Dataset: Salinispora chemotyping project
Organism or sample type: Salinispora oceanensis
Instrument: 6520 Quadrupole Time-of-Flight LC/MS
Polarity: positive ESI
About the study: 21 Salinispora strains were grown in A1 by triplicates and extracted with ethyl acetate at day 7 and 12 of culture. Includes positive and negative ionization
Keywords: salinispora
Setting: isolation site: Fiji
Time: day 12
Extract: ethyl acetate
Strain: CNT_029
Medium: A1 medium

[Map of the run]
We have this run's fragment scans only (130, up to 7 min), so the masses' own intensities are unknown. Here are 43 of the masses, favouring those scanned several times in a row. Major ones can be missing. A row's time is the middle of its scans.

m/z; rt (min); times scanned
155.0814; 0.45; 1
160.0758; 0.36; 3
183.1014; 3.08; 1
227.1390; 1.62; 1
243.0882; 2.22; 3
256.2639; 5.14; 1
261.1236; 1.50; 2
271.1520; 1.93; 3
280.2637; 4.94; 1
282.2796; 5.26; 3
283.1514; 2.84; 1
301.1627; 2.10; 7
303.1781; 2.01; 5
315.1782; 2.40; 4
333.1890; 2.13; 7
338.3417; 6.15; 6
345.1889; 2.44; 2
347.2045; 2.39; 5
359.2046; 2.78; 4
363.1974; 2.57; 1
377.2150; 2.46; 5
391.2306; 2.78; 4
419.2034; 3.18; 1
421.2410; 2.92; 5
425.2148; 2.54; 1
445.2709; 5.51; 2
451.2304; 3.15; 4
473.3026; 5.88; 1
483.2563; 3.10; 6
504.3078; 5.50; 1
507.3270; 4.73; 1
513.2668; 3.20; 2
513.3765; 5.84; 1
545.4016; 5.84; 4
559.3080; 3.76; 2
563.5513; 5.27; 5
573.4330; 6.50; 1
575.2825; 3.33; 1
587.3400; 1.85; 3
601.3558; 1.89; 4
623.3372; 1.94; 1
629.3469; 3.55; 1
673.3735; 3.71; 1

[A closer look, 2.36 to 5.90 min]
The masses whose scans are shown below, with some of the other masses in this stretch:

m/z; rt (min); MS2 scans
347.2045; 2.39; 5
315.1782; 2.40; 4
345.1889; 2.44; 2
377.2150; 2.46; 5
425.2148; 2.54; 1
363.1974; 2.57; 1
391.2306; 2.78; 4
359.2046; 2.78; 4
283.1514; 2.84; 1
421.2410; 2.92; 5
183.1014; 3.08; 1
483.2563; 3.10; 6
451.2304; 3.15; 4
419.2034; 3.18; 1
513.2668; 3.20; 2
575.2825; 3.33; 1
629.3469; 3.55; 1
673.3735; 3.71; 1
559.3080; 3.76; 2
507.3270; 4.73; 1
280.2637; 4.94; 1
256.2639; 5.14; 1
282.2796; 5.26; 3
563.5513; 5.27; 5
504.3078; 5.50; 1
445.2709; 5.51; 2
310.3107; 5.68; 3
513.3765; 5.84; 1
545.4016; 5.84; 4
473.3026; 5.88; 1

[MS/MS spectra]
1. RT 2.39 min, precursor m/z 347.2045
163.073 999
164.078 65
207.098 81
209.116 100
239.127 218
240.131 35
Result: [M+H]+ of C13H26N6O5; best candidate, uncertain: COCNc1nc(N(COC)COC)nc(N(COC)COC)n1. Class: Triazines.
Ranked candidates for C13H26N6O5 [M+H]+: COCNc1nc(N(COC)COC)nc(N(COC)COC)n1 (0.68); not listed (0.32)
Assigned peaks: 207.098: C7H15N2O5+ loss of C6H12N4; 239.127: C11H17N3O3+•

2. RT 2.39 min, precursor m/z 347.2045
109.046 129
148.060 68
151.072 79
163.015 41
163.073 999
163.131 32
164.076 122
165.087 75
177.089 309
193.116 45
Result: [M+H]+ of C13H26N6O5; best candidate, uncertain: COCNc1nc(N(COC)COC)nc(N(COC)COC)n1. A better scan would help confirm this.
Ranked candidates for C13H26N6O5 [M+H]+: COCNc1nc(N(COC)COC)nc(N(COC)COC)n1 (0.64); not listed (0.36)
Assigned peaks: 148.060: C5H10NO4+ loss of C8H17N5O; 163.073: C6H7N6+; 165.087: C5H13N2O4+ loss of C8H14N4O; 177.089: C7H9N6+

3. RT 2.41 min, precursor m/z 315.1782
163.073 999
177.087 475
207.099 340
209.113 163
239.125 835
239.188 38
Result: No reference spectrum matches. Formula: undetermined.

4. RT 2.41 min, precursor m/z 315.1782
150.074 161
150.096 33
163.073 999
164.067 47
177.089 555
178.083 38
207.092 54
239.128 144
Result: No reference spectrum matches. Formula: undetermined.

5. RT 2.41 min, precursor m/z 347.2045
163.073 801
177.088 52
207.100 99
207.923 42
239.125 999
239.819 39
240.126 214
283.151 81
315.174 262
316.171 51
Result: [M+H]+ of C13H26N6O5; best candidate, uncertain: COCNc1nc(N(COC)COC)nc(N(COC)COC)n1. Class: Triazines.
Ranked candidates for C13H26N6O5 [M+H]+: COCNc1nc(N(COC)COC)nc(N(COC)COC)n1 (0.67); not listed (0.33)
Assigned peaks: 163.073: C6H7N6+; 239.125: C11H17N3O3+•; 283.151: C11H19N6O3+

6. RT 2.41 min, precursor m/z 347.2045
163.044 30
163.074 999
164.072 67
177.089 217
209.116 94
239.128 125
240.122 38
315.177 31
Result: [M+H]+ of C13H26N6O5; best candidate, uncertain: COCNc1nc(N(COC)COC)nc(N(COC)COC)n1. Class: Triazines.
Ranked candidates for C13H26N6O5 [M+H]+: COCNc1nc(N(COC)COC)nc(N(COC)COC)n1 (0.69); not listed (0.31)
Assigned peaks: 164.072: C9H10NO2+; 177.089: C7H9N6+

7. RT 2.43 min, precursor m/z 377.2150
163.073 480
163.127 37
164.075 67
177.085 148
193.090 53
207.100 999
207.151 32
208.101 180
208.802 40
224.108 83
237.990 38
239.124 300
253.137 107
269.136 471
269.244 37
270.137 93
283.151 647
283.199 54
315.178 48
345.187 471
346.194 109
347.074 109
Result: [M+H]+ of C14H28N6O6, probably COCN(CO)c1nc(N(COC)COC)nc(N(COC)COC)n1. Class: Organonitrogen compounds.
Ranked candidates for C14H28N6O6 [M+H]+: COCN(CO)c1nc(N(COC)COC)nc(N(COC)COC)n1 (0.76); COCN(COC)c1nc(N(COC)COC)nc(N(COC)OC)n1 (0.05); not listed (0.19)
Assigned peaks: 163.073: C6H7N6+; 239.124: C8H19N2O6+ loss of C6H10N4; 269.136: C12H19N3O4+•; 283.151: C11H19N6O3+; 315.178: C12H23N6O4+ loss of C2H6O2; 345.187: C13H25N6O5+ loss of CH4O

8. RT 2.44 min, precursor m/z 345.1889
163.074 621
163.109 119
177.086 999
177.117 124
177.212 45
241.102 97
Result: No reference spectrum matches. Formula: undetermined.

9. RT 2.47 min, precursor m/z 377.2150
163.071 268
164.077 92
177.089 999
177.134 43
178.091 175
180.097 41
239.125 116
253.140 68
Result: Tentatively COCN(CO)c1nc(N(COC)COC)nc(N(COC)COC)n1 or a related isomer (C14H28N6O6, [M+H]+).
Ranked candidates for C14H28N6O6 [M+H]+: COCN(CO)c1nc(N(COC)COC)nc(N(COC)COC)n1 (0.47); COCN(COC)c1nc(N(COC)COC)nc(N(COC)OC)n1 (0.09); not listed (0.44)
Assigned peaks: 163.071: C5H11N2O4+; 177.134: C6H17N4O2+; 239.125: C8H19N2O6+ loss of C6H10N4; 253.140: C9H21N2O6+ loss of C5H8N4

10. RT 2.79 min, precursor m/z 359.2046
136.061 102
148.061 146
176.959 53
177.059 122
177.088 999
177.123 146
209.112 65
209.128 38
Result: Ion formula C14H27N6O5+; adduct and structure open. Class: Organonitrogen compounds. A better scan would help confirm this.
Assigned peaks: 177.123: C7H17N2O3+ loss of C7H10N4O2; 209.112: C7H17N2O5+ loss of C7H10N4

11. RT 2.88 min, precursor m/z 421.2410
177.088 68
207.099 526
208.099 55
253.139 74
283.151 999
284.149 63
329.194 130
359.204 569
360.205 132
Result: [M+H]+ of C16H32N6O7, probably COCOCN(COC)c1nc(N(COC)COC)nc(N(COC)COC)n1. Class: Organonitrogen compounds.
Ranked candidates for C16H32N6O7 [M+H]+: COCOCN(COC)c1nc(N(COC)COC)nc(N(COC)COC)n1 (0.74); not listed (0.26)
Assigned peaks: 253.139: C9H21N2O6+ loss of C7H12N4O; 283.151: C10H23N2O7+ loss of C6H10N4; 329.194: C13H25N6O4+ loss of C3H8O3; 359.204: C14H27N6O5+ loss of C2H6O2

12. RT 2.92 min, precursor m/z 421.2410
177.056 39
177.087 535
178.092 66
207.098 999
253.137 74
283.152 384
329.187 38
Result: [M+H]+ of C16H32N6O7, probably COCOCN(COC)c1nc(N(COC)COC)nc(N(COC)COC)n1.
Ranked candidates for C16H32N6O7 [M+H]+: COCOCN(COC)c1nc(N(COC)COC)nc(N(COC)COC)n1 (0.76); not listed (0.24)

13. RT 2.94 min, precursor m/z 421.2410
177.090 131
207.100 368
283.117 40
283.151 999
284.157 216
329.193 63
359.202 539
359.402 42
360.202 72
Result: [M+H]+ of C16H32N6O7, probably COCOCN(COC)c1nc(N(COC)COC)nc(N(COC)COC)n1. Class: Organonitrogen compounds.
Ranked candidates for C16H32N6O7 [M+H]+: COCOCN(COC)c1nc(N(COC)COC)nc(N(COC)COC)n1 (0.74); not listed (0.26)
Assigned peaks: 177.090: C11H13O2+; 283.151: C10H23N2O7+ loss of C6H10N4; 329.193: C13H25N6O4+ loss of C3H8O3; 359.202: C14H27N6O5+ loss of C2H6O2

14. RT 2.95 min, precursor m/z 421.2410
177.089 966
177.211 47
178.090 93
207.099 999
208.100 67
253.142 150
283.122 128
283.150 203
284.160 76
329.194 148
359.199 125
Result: [M+H]+ of C16H32N6O7, probably COCOCN(COC)c1nc(N(COC)COC)nc(N(COC)COC)n1. Class: Organonitrogen compounds.
Ranked candidates for C16H32N6O7 [M+H]+: COCOCN(COC)c1nc(N(COC)COC)nc(N(COC)COC)n1 (0.75); not listed (0.25)
Assigned peaks: 177.089: C7H9N6+; 283.150: C10H23N2O7+ loss of C6H10N4; 284.160: C13H22N3O4+ loss of C3H11N3O3

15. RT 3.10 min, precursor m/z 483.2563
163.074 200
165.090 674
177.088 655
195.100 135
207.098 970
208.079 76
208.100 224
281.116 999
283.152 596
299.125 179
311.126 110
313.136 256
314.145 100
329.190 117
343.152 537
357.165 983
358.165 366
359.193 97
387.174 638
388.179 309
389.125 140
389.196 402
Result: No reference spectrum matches. Formula: undetermined.

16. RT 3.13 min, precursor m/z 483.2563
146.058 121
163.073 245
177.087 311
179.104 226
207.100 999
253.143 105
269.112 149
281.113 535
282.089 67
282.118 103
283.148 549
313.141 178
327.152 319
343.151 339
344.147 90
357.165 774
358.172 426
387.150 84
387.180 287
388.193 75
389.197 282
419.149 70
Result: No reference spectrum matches. Formula: undetermined.

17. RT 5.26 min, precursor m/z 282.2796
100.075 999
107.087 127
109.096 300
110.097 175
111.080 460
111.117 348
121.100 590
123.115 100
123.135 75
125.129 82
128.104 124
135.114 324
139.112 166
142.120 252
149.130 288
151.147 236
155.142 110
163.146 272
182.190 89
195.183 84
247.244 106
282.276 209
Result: C18H36NO+; most likely C18H35NO as [M+H]+. No structure assigned.
Assigned peaks: 100.075: C5H10NO+ loss of C13H26; 110.097: C7H12N+ loss of C11H24O; 111.080: C7H11O+ loss of C11H25N; 111.117: C8H15+ loss of C10H21NO; 121.100: C9H13+; 139.112: C9H15O+ loss of C9H21N; 151.147: C11H19+ loss of C7H17NO; 155.142: C10H19O+ loss of C8H17N; 182.190: C12H24N+ loss of C6H12O; 282.276: precursor

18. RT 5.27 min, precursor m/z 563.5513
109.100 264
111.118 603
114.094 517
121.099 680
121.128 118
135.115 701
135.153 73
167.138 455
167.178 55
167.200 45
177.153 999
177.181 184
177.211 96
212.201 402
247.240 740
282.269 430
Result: Comes out with scan 17, and together they fit one molecule, C18H35NO, as [M+H]+ there and [2M+H]+ here. The ion is then C36H71N2O2+.

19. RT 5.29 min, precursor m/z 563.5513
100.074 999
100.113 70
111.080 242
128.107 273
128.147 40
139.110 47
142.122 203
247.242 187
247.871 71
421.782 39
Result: Comes out with scan 17, and the two masses fit one molecule, C18H35NO, as [M+H]+ there and [2M+H]+ here. Tentatively the lipid FA 18:1 amide (C18H35NO, [2M+H]+). This ion alone may not settle the call.
Assigned peaks: 100.074: C5H10NO+; 100.113: C6H14N+; 111.080: C7H11O+; 128.107: C7H14NO+; 142.122: C8H16NO+; 247.242: C18H31+

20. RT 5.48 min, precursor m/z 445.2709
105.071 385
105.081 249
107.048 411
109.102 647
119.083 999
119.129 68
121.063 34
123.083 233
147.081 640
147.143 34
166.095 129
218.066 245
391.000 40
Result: C23H42O6P+; most likely C23H41O6P as [M+H]+. No structure assigned. A better scan would help confirm this.
Ranked candidates for C23H41O6P [M+H]+: Salinipostin E, CCCCCCCCCCCCCOP1(=O)OCC2COC(=O)C2=C(CC(C)C)O1 (0.25); Salinipostin C, CCCCCCCCCCCCCOP1(=O)OCC2COC(=O)C2=C(CCCC)O1 (0.19); not listed (0.56)
Assigned peaks: 105.071: C8H9+; 107.048: C7H7O+; 109.102: C8H13+; 147.081: C10H11O+

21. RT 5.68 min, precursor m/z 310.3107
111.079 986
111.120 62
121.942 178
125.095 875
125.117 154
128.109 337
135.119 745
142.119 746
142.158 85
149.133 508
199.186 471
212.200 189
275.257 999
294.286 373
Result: Ion formula probably C20H40NO+. Much of the strong signal is not assigned to this ion.

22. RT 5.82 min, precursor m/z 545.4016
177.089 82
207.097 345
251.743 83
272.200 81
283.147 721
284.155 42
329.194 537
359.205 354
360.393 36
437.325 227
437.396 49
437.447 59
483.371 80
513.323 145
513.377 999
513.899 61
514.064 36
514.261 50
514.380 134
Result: C26H53N6O6+; most likely C26H52N6O6 as [M+H]+. No structure assigned. A better scan would help confirm this.
Ranked candidates for C26H52N6O6 [M+H]+: CCCCCCCCCCCCOCN(COC)c1nc(N(COC)COC)nc(N(COC)COC)n1 (in silico) (0.15); not listed (0.85)
Assigned peaks: 272.200: C18H26NO+; 283.147: C22H19+; 284.155: C8H22N5O6+; 359.205: C14H27N6O5+ loss of C12H26O; 437.325: C24H43N3O4+•; 437.396: C24H49N6O+ loss of C2H4O5; 513.377: C25H49N6O5+ loss of CH4O

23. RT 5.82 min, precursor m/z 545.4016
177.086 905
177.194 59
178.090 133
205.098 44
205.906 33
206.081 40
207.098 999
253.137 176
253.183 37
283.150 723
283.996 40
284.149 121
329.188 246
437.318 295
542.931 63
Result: C26H53N6O6+; most likely C26H52N6O6 as [M+H]+. No structure assigned. A better scan would help confirm this.
Ranked candidates for C26H52N6O6 [M+H]+: CCCCCCCCCCCCOCN(COC)c1nc(N(COC)COC)nc(N(COC)COC)n1 (in silico) (0.15); not listed (0.85)
Assigned peaks: 177.086: C6H13N2O4+; 205.098: C11H13N2O2+; 206.081: C11H12NO3+; 283.150: C11H19N6O3+

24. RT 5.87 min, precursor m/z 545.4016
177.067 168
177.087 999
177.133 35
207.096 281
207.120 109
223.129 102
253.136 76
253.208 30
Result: Ion formula probably C26H53N6O6+. A better scan would help confirm this.
Assigned peaks: 177.067: C9H9N2O2+; 207.096: C7H15N2O5+

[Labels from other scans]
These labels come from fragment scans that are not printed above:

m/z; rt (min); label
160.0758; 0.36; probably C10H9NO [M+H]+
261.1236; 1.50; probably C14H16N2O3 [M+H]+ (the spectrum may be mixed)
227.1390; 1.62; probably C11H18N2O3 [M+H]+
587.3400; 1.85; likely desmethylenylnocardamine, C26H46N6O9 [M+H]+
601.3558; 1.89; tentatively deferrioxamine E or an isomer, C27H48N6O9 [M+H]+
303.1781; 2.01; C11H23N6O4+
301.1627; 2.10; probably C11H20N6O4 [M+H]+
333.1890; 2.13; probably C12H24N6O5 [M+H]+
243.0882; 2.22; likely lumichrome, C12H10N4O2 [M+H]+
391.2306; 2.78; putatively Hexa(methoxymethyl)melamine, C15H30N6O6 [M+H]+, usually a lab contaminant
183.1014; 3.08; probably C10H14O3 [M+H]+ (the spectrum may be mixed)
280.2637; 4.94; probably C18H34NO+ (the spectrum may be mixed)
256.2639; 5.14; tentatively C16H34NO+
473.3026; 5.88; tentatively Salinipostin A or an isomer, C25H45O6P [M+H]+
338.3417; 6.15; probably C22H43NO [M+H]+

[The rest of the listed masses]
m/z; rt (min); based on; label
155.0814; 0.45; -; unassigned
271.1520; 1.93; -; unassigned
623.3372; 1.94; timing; probably [M+Na]+ of the molecule that gives 601.3558 (tentatively deferrioxamine E or an isomer)
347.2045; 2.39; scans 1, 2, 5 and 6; tentatively COCNc1nc(N(COC)COC)nc(N(COC)COC)n1, C13H26N6O5 [M+H]+, usually a lab contaminant
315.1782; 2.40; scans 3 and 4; unassigned
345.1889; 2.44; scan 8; unassigned
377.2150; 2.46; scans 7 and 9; likely COCN(CO)c1nc(N(COC)COC)nc(N(COC)COC)n1, C14H28N6O6 [M+H]+, usually a lab contaminant
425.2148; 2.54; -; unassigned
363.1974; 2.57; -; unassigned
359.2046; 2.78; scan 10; probably C14H27N6O5+
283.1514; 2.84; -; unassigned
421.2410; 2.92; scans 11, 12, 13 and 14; likely COCOCN(COC)c1nc(N(COC)COC)nc(N(COC)COC)n1, C16H32N6O7 [M+H]+, usually a lab contaminant
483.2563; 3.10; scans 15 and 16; unassigned
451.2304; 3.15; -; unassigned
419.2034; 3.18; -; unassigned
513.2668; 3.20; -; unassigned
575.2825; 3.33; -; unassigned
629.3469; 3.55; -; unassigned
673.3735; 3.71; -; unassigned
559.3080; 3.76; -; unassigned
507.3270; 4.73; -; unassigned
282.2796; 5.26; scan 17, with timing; probably [M+H]+ of the molecule that gives 563.5513 (tentatively FA 18:1 amide), usually a lab contaminant
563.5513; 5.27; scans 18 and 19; tentatively FA 18:1 amide, C18H35NO [2M+H]+, usually a lab contaminant
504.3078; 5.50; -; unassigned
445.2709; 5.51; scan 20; probably C23H41O6P [M+H]+
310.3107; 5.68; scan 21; tentatively C20H40NO+ (the spectrum may be mixed)
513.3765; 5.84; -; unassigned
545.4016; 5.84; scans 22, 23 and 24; probably C26H52N6O6 [M+H]+
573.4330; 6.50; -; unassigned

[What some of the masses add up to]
- At 1.89 min, 2 masses probably come from one molecule, tentatively deferrioxamine E or an isomer (C27H48N6O9): 601.3558 [M+H]+ and 623.3372 [M+Na]+.
- At 5.27 min, 2 masses probably come from one molecule, tentatively FA 18:1 amide (C18H35NO), usually a lab contaminant: 563.5513 [2M+H]+ and 282.2796 [M+H]+.